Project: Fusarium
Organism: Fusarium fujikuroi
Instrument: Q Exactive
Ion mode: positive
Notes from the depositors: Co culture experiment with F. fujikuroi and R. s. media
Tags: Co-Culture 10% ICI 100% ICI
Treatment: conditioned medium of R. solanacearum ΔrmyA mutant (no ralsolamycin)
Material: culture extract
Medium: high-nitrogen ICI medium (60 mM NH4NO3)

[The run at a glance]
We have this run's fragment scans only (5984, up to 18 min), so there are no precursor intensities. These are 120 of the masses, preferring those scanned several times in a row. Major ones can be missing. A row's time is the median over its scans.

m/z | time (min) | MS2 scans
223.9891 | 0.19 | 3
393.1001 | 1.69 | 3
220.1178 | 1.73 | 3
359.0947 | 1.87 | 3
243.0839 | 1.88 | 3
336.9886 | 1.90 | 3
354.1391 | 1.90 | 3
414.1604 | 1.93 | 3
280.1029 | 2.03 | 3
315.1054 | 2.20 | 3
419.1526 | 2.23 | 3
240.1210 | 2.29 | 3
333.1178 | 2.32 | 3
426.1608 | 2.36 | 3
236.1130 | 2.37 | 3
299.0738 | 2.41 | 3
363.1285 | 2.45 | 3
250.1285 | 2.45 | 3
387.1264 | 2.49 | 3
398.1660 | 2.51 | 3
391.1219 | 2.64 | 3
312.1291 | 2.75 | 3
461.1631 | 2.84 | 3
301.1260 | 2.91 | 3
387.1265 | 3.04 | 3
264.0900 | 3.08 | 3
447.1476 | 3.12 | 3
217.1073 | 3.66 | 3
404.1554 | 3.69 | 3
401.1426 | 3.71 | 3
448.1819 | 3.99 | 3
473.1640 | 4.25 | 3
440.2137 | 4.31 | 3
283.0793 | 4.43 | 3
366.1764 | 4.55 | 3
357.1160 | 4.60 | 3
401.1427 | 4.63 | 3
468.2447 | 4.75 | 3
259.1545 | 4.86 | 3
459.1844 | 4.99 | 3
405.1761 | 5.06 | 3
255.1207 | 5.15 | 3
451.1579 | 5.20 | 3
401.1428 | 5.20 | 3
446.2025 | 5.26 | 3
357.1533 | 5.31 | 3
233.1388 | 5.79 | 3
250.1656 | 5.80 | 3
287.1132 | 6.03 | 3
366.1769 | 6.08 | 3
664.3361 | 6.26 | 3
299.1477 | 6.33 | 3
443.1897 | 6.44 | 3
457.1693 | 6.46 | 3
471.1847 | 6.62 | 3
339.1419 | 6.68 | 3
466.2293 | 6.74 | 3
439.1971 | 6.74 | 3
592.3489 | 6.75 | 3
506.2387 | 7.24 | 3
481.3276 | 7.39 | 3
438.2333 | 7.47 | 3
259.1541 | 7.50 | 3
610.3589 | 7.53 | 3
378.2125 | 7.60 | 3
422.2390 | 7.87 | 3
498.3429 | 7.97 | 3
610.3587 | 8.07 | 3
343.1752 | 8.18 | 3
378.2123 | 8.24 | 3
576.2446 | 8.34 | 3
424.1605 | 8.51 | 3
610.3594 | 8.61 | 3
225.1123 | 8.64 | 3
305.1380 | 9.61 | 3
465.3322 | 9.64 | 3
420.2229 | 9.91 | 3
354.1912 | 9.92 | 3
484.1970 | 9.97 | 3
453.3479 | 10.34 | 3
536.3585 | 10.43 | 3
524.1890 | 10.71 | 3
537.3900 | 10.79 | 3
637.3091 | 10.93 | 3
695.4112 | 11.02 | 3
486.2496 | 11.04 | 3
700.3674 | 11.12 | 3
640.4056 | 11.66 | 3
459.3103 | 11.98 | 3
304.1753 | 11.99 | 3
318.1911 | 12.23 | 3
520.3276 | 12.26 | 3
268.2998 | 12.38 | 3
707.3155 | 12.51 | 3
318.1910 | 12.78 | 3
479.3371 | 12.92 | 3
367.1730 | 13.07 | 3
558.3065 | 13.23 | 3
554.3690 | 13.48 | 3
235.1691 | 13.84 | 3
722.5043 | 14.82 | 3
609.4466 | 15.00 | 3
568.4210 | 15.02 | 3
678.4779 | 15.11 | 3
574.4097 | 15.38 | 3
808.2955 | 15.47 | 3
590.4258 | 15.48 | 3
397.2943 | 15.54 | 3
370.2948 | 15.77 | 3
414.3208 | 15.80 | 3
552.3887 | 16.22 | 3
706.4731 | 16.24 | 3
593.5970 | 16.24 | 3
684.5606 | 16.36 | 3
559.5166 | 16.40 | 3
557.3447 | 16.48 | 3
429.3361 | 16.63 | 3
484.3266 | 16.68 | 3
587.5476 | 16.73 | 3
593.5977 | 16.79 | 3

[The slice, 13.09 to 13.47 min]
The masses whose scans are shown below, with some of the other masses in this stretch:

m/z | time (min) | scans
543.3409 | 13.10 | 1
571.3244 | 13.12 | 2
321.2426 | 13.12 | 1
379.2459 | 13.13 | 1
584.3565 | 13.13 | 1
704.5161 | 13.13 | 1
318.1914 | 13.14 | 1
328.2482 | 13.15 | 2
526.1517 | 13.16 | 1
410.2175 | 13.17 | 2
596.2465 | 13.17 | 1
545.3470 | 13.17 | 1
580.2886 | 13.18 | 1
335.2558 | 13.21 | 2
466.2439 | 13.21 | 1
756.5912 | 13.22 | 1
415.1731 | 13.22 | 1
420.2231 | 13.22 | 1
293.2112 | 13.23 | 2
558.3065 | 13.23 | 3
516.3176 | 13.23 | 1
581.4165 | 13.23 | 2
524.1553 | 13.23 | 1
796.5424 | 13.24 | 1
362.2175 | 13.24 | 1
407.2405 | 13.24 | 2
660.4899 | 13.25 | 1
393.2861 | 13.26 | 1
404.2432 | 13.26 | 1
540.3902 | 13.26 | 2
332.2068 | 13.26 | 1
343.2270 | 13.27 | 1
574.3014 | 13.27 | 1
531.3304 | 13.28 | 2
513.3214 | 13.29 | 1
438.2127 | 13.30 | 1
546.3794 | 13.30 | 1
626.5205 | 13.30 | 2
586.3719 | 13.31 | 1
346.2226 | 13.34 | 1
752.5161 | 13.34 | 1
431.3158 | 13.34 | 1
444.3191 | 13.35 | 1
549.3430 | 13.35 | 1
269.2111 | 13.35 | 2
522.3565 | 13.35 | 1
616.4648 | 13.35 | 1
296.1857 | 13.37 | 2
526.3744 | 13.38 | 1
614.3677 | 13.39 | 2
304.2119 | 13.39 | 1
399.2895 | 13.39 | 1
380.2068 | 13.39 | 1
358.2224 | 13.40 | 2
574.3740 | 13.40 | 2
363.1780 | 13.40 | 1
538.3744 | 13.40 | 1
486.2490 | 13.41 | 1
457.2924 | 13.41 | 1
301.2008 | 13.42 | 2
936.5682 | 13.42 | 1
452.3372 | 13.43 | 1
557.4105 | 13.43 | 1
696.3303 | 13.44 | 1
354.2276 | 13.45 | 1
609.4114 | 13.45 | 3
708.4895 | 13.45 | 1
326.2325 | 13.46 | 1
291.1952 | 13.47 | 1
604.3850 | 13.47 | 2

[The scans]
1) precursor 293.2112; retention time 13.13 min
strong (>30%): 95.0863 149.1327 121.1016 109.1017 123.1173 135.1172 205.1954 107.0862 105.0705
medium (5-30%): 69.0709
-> The ion is C18H29O3+.
Peak assignments:
  69.0709 C5H9+
  95.0863 C7H11+ (loss of C11H18O3)
  105.0705 C8H9+ (loss of C10H20O3)
  107.0862 C8H11+ (loss of C10H18O3)
  109.1017 C8H13+ (loss of C10H16O3)
  121.1016 C9H13+ (loss of C9H16O3)
  123.1173 C9H15+ (loss of C9H14O3)
  135.1172 C10H15+ (loss of C8H14O3)
  149.1327 C11H17+ (loss of C7H12O3)
  205.1954 C15H25+ (loss of C3H4O3)

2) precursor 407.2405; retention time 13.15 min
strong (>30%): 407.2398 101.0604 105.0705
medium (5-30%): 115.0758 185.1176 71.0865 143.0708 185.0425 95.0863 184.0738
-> Likely formula C21H36O6 ([M+Na]+, ion C21H36NaO6+).
Peak assignments:
  71.0865 C5H11+
  95.0863 C7H11+
  101.0604 C5H9O2+
  105.0705 C8H9+
  115.0758 C6H11O2+
  185.0425 C6H10NaO5+
  185.1176 C10H17O3+
  407.2398 precursor

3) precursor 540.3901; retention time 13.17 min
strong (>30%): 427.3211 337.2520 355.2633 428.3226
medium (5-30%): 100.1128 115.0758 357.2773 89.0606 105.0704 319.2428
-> Ion formula probably C30H54NO7+.

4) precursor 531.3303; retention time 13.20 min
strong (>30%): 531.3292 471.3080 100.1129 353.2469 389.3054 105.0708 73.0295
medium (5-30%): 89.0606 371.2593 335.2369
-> Likely formula C29H48O7 ([M+Na]+, ion C29H48NaO7+). This scan alone may not settle the call.
Peak assignments:
  73.0295 C3H5O2+
  105.0708 C8H9+
  335.2369 C22H32NaO+ (loss of C7H16O6)
  353.2469 C22H34NaO2+ (loss of C7H14O5)
  471.3080 C27H44NaO5+ (loss of C2H4O2)
  531.3292 precursor

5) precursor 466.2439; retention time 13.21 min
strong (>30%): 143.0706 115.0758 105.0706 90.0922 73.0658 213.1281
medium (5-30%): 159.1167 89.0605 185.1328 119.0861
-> Formula candidates: C24H36NO8+, score 0.56. Under C24H36NO8+: peaks explained: 213.1281 C15H17O+, 185.1328 C14H17+, 159.1167 C12H15+, 119.0861 C9H11+, 115.0758 C6H11O2+, 105.0706 C8H9+, 89.0605 C4H9O2+, 73.0658 C4H9O+. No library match.

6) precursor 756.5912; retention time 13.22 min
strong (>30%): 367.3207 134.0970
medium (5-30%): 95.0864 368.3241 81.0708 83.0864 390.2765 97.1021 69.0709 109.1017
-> Likely formula C43H82NO7P ([M+H]+, ion C43H83NO7P+).
Peak assignments:
  69.0709 C5H9+
  81.0708 C6H9+
  83.0864 C6H11+
  95.0864 C7H11+
  97.1021 C7H13+
  109.1017 C8H13+
  134.0970 C9H12N+
  367.3207 C23H43O3+
  390.2765 C20H41NO4P+

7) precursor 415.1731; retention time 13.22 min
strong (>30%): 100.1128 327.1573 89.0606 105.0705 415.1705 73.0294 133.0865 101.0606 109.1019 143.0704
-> By mass alone: 109.1019 C8H13+, 105.0705 C8H9+, 101.0606 C5H9O2+, 100.1128 C6H14N+, 89.0606 C4H9O2+, 73.0294 C3H5O2+. Formula: undetermined. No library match.

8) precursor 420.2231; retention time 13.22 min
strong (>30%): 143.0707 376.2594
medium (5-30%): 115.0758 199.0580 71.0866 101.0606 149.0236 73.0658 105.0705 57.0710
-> Likely formula C19H30O9 ([M+NH4]+, ion C19H34NO9+).
Peak assignments:
  57.0710 C4H9+
  71.0866 C5H11+
  73.0658 C4H9O+
  101.0606 C5H9O2+
  105.0705 C8H9+
  115.0758 C6H11O2+
  149.0236 C8H5O3+

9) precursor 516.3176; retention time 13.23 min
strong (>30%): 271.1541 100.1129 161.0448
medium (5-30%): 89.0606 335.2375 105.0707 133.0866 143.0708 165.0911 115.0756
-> By mass alone: 105.0707 C8H9+, 100.1129 C6H14N+, 89.0606 C4H9O2+. Formula: undetermined. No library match.

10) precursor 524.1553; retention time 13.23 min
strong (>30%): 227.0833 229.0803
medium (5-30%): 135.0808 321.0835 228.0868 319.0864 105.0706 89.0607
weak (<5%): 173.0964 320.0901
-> By mass alone: 105.0706 C8H9+, 89.0607 C4H9O2+. Formula: undetermined. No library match.

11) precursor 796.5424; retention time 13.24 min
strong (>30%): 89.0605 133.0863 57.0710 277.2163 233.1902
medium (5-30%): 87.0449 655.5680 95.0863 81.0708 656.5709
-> [M+NH4]+ of C40H74O14; a weak lead is CCCCCCCCc1ccc(OCCOCCOCCOCCOCCOCCOCCOCCOCCOCCOCCOCCOCCO)cc1 or something close to it.
Peak assignments:
  57.0710 C4H9+
  81.0708 C6H9+
  87.0449 C4H7O2+
  89.0605 C4H9O2+
  95.0863 C7H11+
  133.0863 C6H13O3+
  233.1902 C16H25O+
  277.2163 C18H29O2+
Possible structures for C40H74O14 [M+NH4]+ (probability):
  CCCCCCCCc1ccc(OCCOCCOCCOCCOCCOCCOCCOCCOCCOCCOCCOCCOCCO)cc1 14%
  Triton X-100.13, CC(C)(C)CC(C)(C)c1ccc(OCCOCCOCCOCCOCCOCCOCCOCCOCCOCCOCCOCCOCCO)cc1 9%
  other 77%

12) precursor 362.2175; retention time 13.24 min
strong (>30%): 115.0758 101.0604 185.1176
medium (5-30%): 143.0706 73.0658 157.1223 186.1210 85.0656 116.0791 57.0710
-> Likely formula C17H28O7 ([M+NH4]+, ion C17H32NO7+).
Peak assignments:
  57.0710 C4H9+
  73.0658 C4H9O+
  85.0656 C5H9O+
  101.0604 C5H9O2+
  115.0758 C6H11O2+
  157.1223 C9H17O2+
  185.1176 C10H17O3+ (loss of C7H15NO4)

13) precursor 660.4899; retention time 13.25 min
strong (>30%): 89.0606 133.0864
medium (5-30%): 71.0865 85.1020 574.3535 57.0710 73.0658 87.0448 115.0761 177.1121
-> [M+NH4]+ of C32H66O12; a weak lead is CCCCCCCCCCOCCOCCOCCOCCOCCOCCOCCOCCOCCOCCOCCO or something close to it.
Peak assignments:
  57.0710 C4H9+
  71.0865 C5H11+
  73.0658 C4H9O+
  85.1020 C6H13+
  87.0448 C4H7O2+
  89.0606 C4H9O2+
  115.0761 C6H11O2+
  133.0864 C6H13O3+
  177.1121 C8H17O4+

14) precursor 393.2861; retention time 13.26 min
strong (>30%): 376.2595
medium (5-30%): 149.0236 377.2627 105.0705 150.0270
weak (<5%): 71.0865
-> Ion formula probably C21H37N4O3+.
Peak assignments:
  71.0865 C5H11+
  105.0705 C8H9+
  149.0236 C8H5O3+
  376.2595 C21H34N3O3+ (loss of NH3)
Possible structures for C21H33N3O3 [M+NH4]+ (probability):
  CC(C)(C)C(=O)Nc1cc(NC(=O)C(C)(C)C)cc(NC(=O)C(C)(C)C)c1 25%
  other 75%

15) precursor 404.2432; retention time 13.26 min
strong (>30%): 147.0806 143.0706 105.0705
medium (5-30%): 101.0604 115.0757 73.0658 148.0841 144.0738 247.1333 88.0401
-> Formula candidates: C23H34NO5+, score 0.72. Under C23H34NO5+: fragment formulas: 247.1333 C15H19O3+, 147.0806 C10H11O+, 115.0757 C6H11O2+, 105.0705 C8H9+, 101.0604 C5H9O2+, 88.0401 C3H6NO2+, 73.0658 C4H9O+. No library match.

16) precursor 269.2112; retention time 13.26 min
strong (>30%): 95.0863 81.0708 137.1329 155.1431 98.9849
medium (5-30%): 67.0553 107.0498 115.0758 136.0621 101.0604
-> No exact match. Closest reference: FA 12:1;O ([M+H]+ 215.1642), shifted by +54.0470 (+C4H6). Likely C16H28O3, observed as [M+H]+. Treat the relationship as a lead only.
Peak assignments:
  67.0553 C5H7+
  81.0708 C6H9+ (loss of C10H20O3)
  95.0863 C7H11+ (loss of C9H18O3)
  137.1329 C10H17+ (loss of C6H12O3)
  155.1431 C10H19O+ (loss of C6H10O2)

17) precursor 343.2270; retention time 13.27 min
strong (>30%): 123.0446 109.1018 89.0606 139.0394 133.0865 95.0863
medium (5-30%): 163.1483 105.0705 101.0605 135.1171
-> Ion formula probably C22H31O3+.
Peak assignments:
  95.0863 C7H11+
  101.0605 C5H9O2+
  105.0705 C8H9+
  109.1018 C8H13+
  123.0446 C7H7O2+
  135.1171 C10H15+
  139.0394 C7H7O3+
  163.1483 C12H19+ (loss of C10H12O3)
Possible structures for C22H30O3 [M+H]+ (probability):
  siccanin, Cc1cc(O)c2c(c1)OC1(C)CCC3C(C)(C)CCCC34COC2C14 18%
  COC1=CC(=O)C(CC2(C)C(C)CCC3(C)C(C)=CCCC32)=CC1=O 7%
  C=C1CCCC2C1(C)CCC(C)C2(C)CC1=CC(=O)C(OC)=CC1=O 5%
  other 70%

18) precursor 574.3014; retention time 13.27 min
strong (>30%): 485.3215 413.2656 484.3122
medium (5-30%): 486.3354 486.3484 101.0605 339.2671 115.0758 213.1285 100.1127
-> Formula candidates: C32H45KN3O4+, score 0.59. If right, neutral C32H45N3O4, [M+K]+. Under C32H45KN3O4+: assigned product ions: 486.3354 C28H44N3O4+, 484.3122 C30H43KN3+, 213.1285 C15H17O+, 115.0758 C6H11O2+, 101.0605 C5H9O2+, 100.1127 C6H14N+. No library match.

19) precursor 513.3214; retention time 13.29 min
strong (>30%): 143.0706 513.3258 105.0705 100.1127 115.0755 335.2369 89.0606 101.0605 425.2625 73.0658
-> By mass alone: 105.0705 C8H9+, 101.0605 C5H9O2+, 100.1127 C6H14N+, 89.0606 C4H9O2+, 73.0658 C4H9O+. Formula: undetermined. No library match.

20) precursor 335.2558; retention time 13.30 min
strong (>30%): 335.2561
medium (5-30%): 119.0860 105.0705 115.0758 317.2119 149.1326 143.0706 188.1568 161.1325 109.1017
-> By mass alone: 119.0860 C9H11+, 109.1017 C8H13+, 105.0705 C8H9+. Formula candidates: C21H35O3+, score 0.29. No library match.

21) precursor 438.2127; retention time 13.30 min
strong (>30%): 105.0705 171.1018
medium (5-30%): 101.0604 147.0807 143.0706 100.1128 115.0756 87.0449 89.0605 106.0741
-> Ion formula probably C22H32NO8+. This spectrum alone may not be enough to confirm it.
Peak assignments:
  87.0449 C4H7O2+
  89.0605 C4H9O2+
  101.0604 C5H9O2+
  105.0705 C8H9+
  115.0756 C6H11O2+
  147.0807 C10H11O+
  171.1018 C9H15O3+
Possible structures for C22H28O8 [M+NH4]+ (probability):
  CC1CC12C(=O)C1=C(C(=O)C2O)C2(C)CCCC(C)(CC(=O)O)C2C(O)C1OC=O 4%
  Castaneiolide, CCCCCC1CC2=C(C(=O)OC2=O)C(O)C(O)(CCCC)CC2=C1C(=O)OC2=O 3%
  CCCCCC1CC2=C(C(=O)OC2=O)C(O)C(O)C(CCCC)C2=C1C(=O)OC2=O 3%
  other 90%

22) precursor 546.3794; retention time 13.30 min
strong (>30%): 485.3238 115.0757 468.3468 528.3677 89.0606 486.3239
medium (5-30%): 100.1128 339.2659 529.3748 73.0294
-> Ion formula probably C32H52NO6+.
Peak assignments:
  73.0294 C3H5O2+
  100.1128 C6H14N+
  115.0757 C6H11O2+
  486.3239 C29H44NO5+ (loss of C3H8O)
  528.3677 C32H50NO5+ (loss of H2O)

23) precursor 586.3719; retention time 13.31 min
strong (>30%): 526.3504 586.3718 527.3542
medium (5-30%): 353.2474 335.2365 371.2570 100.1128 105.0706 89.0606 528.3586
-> Ion formula probably C32H53NNaO7+.
Peak assignments:
  100.1128 C6H14N+
  105.0706 C8H9+
  335.2365 C22H32NaO+
  371.2570 C22H36NaO3+
  526.3504 C30H49NNaO5+ (loss of C2H4O2)
  586.3718 precursor

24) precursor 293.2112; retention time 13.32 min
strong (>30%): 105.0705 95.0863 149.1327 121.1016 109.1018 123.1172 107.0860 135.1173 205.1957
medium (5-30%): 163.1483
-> The ion is C18H29O3+.
Peak assignments:
  95.0863 C7H11+ (loss of C11H18O3)
  105.0705 C8H9+ (loss of C10H20O3)
  107.0860 C8H11+ (loss of C10H18O3)
  109.1018 C8H13+ (loss of C10H16O3)
  121.1016 C9H13+ (loss of C9H16O3)
  123.1172 C9H15+ (loss of C9H14O3)
  135.1173 C10H15+ (loss of C8H14O3)
  149.1327 C11H17+ (loss of C7H12O3)
  163.1483 C12H19+ (loss of C6H10O3)
  205.1957 C15H25+ (loss of C3H4O3)

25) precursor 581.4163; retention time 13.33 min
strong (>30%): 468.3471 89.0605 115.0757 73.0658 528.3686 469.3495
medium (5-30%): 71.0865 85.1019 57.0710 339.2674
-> Likely formula C32H53NO7 ([M+NH4]+, ion C32H57N2O7+).
Peak assignments:
  57.0710 C4H9+
  71.0865 C5H11+
  73.0658 C4H9O+
  85.1019 C6H13+
  115.0757 C6H11O2+
  339.2674 C19H35N2O3+
  468.3471 C30H46NO3+
  528.3686 C32H50NO5+ (loss of 2 H2O + NH3)

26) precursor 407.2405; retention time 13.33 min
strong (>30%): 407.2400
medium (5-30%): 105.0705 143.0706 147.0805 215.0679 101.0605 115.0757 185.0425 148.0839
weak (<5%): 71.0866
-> Likely formula C21H36O6 ([M+Na]+, ion C21H36NaO6+).
Peak assignments:
  71.0866 C5H11+
  101.0605 C5H9O2+
  105.0705 C8H9+
  115.0757 C6H11O2+
  147.0805 C10H11O+
  185.0425 C6H10NaO5+
  407.2400 precursor

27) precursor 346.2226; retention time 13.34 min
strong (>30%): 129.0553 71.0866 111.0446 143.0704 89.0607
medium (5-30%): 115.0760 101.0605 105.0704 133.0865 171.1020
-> Likely formula C17H28O6 ([M+NH4]+, ion C17H32NO6+).
Peak assignments:
  71.0866 C5H11+
  89.0607 C4H9O2+
  101.0605 C5H9O2+
  105.0704 C8H9+
  111.0446 C6H7O2+
  115.0760 C6H11O2+
  129.0553 C6H9O3+
  133.0865 C6H13O3+
  171.1020 C9H15O3+ (loss of C8H17NO3)

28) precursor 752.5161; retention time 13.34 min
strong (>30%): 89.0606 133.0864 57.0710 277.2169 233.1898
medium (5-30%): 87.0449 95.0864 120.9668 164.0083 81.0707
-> Likely formula C38H70O13 ([M+NH4]+, ion C38H74NO13+). This scan alone may not settle the call.
Peak assignments:
  57.0710 C4H9+
  81.0707 C6H9+
  87.0449 C4H7O2+
  89.0606 C4H9O2+
  95.0864 C7H11+
  133.0864 C6H13O3+
  233.1898 C16H25O+
  277.2169 C18H29O2+
Possible structures for C38H70O13 [M+NH4]+ (probability):
  CC(C)(C)CC(C)(C)c1ccc(OCCOCCOCCOCCOCCOCCOCCOCCOCCOCCOCCOCCO)cc1 39%
  CCCCCCCCc1ccc(OCCOCCOCCOCCOCCOCCOCCOCCOCCOCCOCCOCCO)cc1 7%
  other 54%

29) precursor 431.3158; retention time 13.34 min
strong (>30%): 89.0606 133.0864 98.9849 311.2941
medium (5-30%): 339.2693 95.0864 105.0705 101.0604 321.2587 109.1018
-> Ion formula probably C27H43O4+.
Peak assignments:
  95.0864 C7H11+
  101.0604 C5H9O2+
  105.0705 C8H9+
  109.1018 C8H13+
  311.2941 C20H39O2+ (loss of C7H4O2)
  321.2587 C24H33+
  339.2693 C24H35O+ (loss of C3H8O3)

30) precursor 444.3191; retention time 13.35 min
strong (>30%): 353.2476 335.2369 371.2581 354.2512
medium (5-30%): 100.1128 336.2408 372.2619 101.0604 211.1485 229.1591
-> By mass alone: 101.0604 C5H9O2+, 100.1128 C6H14N+. Formula: undetermined. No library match.

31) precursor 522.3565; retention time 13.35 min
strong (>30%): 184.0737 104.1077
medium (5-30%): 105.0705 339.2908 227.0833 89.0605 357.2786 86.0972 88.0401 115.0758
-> LPC 18:1, C26H52NO7P, [M+H]+; lysophosphatidylcholine by its class-specific fragments. The chain is known only by its carbons and double bonds.
Peak assignments:
  86.0972 C5H12N+
  88.0401 C3H6NO2+
  104.1077 C5H14NO+
  105.0705 C8H9+
  115.0758 C6H11O2+
  184.0737 C5H15NO4P+
  227.0833 C11H16O3P+
  339.2908 C21H39O3+ (loss of C5H14NO4P)
  357.2786 C24H37O2+

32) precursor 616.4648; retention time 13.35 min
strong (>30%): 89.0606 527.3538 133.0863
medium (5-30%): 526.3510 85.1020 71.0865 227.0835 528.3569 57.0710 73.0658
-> Likely formula C30H62O11 ([M+NH4]+, ion C30H66NO11+). This scan alone may not settle the call.
Peak assignments:
  57.0710 C4H9+
  71.0865 C5H11+
  73.0658 C4H9O+
  85.1020 C6H13+
  89.0606 C4H9O2+
  133.0863 C6H13O3+
Possible structures for C30H62O11 [M+NH4]+ (probability):
  CCCCCCCCCCOCCOCCOCCOCCOCCOCCOCCOCCOCCOCCO 38%
  other 62%

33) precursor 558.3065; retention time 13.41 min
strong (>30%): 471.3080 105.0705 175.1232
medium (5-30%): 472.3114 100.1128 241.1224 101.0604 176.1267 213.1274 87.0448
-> By mass alone: 105.0705 C8H9+, 101.0604 C5H9O2+, 100.1128 C6H14N+, 87.0448 C4H7O2+. Formula: undetermined. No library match.

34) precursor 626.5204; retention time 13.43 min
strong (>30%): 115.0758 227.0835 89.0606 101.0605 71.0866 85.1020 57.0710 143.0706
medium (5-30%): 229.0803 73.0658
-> Ion formula probably C33H72NO9+.
Peak assignments:
  57.0710 C4H9+
  71.0866 C5H11+
  73.0658 C4H9O+
  85.1020 C6H13+
  101.0605 C5H9O2+
  115.0758 C6H11O2+

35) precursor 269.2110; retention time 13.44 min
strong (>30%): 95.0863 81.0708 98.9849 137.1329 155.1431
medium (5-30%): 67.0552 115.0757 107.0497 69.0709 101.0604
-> The ion is C16H29O3+.
Peak assignments:
  67.0552 C5H7+
  69.0709 C5H9+
  81.0708 C6H9+ (loss of C10H20O3)
  95.0863 C7H11+ (loss of C9H18O3)
  101.0604 C5H9O2+ (loss of C11H20O)
  107.0497 C7H7O+
  115.0757 C6H11O2+ (loss of C10H18O)
  137.1329 C10H17+ (loss of C6H12O3)
  155.1431 C10H19O+ (loss of C6H10O2)

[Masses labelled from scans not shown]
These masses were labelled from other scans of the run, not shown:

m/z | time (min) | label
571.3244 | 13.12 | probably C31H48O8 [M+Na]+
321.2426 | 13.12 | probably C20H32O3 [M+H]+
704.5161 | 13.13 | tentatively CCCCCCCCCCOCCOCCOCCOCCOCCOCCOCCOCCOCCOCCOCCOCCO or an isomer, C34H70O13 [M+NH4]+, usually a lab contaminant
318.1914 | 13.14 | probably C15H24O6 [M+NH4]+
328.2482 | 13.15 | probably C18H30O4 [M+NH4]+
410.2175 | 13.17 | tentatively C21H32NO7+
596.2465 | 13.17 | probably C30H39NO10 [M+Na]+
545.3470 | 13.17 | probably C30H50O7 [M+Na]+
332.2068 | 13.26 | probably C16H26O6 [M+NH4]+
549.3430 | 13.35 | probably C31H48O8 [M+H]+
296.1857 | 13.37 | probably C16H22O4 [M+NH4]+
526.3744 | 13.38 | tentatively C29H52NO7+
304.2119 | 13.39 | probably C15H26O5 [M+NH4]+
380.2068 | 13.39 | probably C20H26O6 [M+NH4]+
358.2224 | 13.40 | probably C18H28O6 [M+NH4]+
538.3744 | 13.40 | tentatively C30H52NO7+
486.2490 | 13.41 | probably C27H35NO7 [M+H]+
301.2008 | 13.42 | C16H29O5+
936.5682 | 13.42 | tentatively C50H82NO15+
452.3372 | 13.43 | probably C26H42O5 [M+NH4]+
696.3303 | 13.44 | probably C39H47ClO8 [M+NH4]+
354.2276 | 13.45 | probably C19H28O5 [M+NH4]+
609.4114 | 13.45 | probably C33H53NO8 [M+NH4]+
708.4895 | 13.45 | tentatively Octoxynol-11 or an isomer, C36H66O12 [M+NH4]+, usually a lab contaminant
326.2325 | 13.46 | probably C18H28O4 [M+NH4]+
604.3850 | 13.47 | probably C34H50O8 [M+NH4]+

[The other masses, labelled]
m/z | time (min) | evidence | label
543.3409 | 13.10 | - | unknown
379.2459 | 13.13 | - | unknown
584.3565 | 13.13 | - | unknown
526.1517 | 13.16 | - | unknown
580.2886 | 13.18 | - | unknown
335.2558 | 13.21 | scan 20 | unknown
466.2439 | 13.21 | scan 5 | unknown
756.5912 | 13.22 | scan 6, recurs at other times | probably C43H82NO7P [M+H]+ (perhaps background, or a peak's tail)
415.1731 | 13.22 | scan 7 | unknown
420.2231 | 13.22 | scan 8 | probably C19H30O9 [M+NH4]+
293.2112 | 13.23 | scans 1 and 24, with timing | probably [M+H-H2O]+ of the molecule that gives 328.2482 (C18H30O4)
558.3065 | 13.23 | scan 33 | unknown
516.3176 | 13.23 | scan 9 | unknown
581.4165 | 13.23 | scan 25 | probably C32H53NO7 [M+NH4]+
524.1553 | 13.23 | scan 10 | unknown
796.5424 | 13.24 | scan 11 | tentatively CCCCCCCCc1ccc(OCCOCCOCCOCCOCCOCCOCCOCCOCCOCCOCCOCCOCCO)cc1 or an isomer, C40H74O14 [M+NH4]+, usually a lab contaminant
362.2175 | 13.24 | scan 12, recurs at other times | probably C17H28O7 [M+NH4]+ (perhaps background, or a peak's tail)
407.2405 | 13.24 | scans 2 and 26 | probably C21H36O6 [M+Na]+
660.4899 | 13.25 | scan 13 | tentatively CCCCCCCCCCOCCOCCOCCOCCOCCOCCOCCOCCOCCOCCOCCO or an isomer, C32H66O12 [M+NH4]+, usually a lab contaminant
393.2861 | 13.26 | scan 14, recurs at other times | tentatively C21H37N4O3+ (perhaps background, or a peak's tail)
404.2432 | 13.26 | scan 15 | unknown
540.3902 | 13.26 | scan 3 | tentatively C30H54NO7+
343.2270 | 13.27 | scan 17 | tentatively C22H31O3+
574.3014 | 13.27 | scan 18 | unknown
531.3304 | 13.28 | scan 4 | probably C29H48O7 [M+Na]+
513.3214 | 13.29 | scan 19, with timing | probably [M+H-2H2O]+ of the molecule that gives 549.3430 (C31H48O8)
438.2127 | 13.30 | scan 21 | tentatively C22H32NO8+
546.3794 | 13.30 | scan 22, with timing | probably [M+H-H2O]+ of the molecule that gives 581.4165 (C32H53NO7)
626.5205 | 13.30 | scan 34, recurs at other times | tentatively C33H72NO9+ (perhaps background, or a peak's tail)
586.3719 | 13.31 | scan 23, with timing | probably [M+Na]+ of the molecule that gives 581.4165 (C32H53NO7)
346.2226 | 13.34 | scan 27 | probably C17H28O6 [M+NH4]+
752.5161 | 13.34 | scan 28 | probably C38H70O13 [M+NH4]+
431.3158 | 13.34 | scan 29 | tentatively C27H43O4+
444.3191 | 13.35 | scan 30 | unknown
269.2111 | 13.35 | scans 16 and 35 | probably C16H28O3 [M+H]+
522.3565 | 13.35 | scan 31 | LPC 18:1, C26H52NO7P [M+H]+
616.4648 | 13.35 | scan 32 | probably C30H62O11 [M+NH4]+
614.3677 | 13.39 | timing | probably [M+Na]+ of the molecule that gives 609.4114 (C33H53NO8)
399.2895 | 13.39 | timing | probably [M+H-2H2O]+ of the molecule that gives 452.3372 (C26H42O5)
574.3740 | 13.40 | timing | probably [M+H-H2O]+ of the molecule that gives 609.4114 (C33H53NO8)
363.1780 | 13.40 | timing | probably [M+Na]+ of the molecule that gives 358.2224 (C18H28O6)
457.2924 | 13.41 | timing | probably [M+Na]+ of the molecule that gives 452.3372 (C26H42O5)
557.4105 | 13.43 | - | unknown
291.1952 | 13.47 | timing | probably [M+H-H2O]+ of the molecule that gives 326.2325 (C18H28O4)

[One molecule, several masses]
- At 13.15 min, 2 masses probably come from one molecule, C18H30O4: 328.2482 [M+NH4]+ and 293.2112 [M+H-H2O]+.
- At 13.23 min, 3 masses probably come from one molecule, C32H53NO7: 581.4165 [M+NH4]+, 586.3719 [M+Na]+ and 546.3794 [M+H-H2O]+.
- At 13.35 min, 2 masses probably come from one molecule, C31H48O8: 549.3430 [M+H]+ and 513.3214 [M+H-2H2O]+.
- At 13.40 min, 2 masses probably come from one molecule, C18H28O6: 358.2224 [M+NH4]+ and 363.1780 [M+Na]+.
- At 13.43 min, 3 masses probably come from one molecule, C26H42O5: 452.3372 [M+NH4]+, 457.2924 [M+Na]+ and 399.2895 [M+H-2H2O]+.
- At 13.45 min, 3 masses probably come from one molecule, C33H53NO8: 609.4114 [M+NH4]+, 614.3677 [M+Na]+ and 574.3740 [M+H-H2O]+.
- At 13.46 min, 2 masses probably come from one molecule, C18H28O4: 326.2325 [M+NH4]+ and 291.1952 [M+H-H2O]+.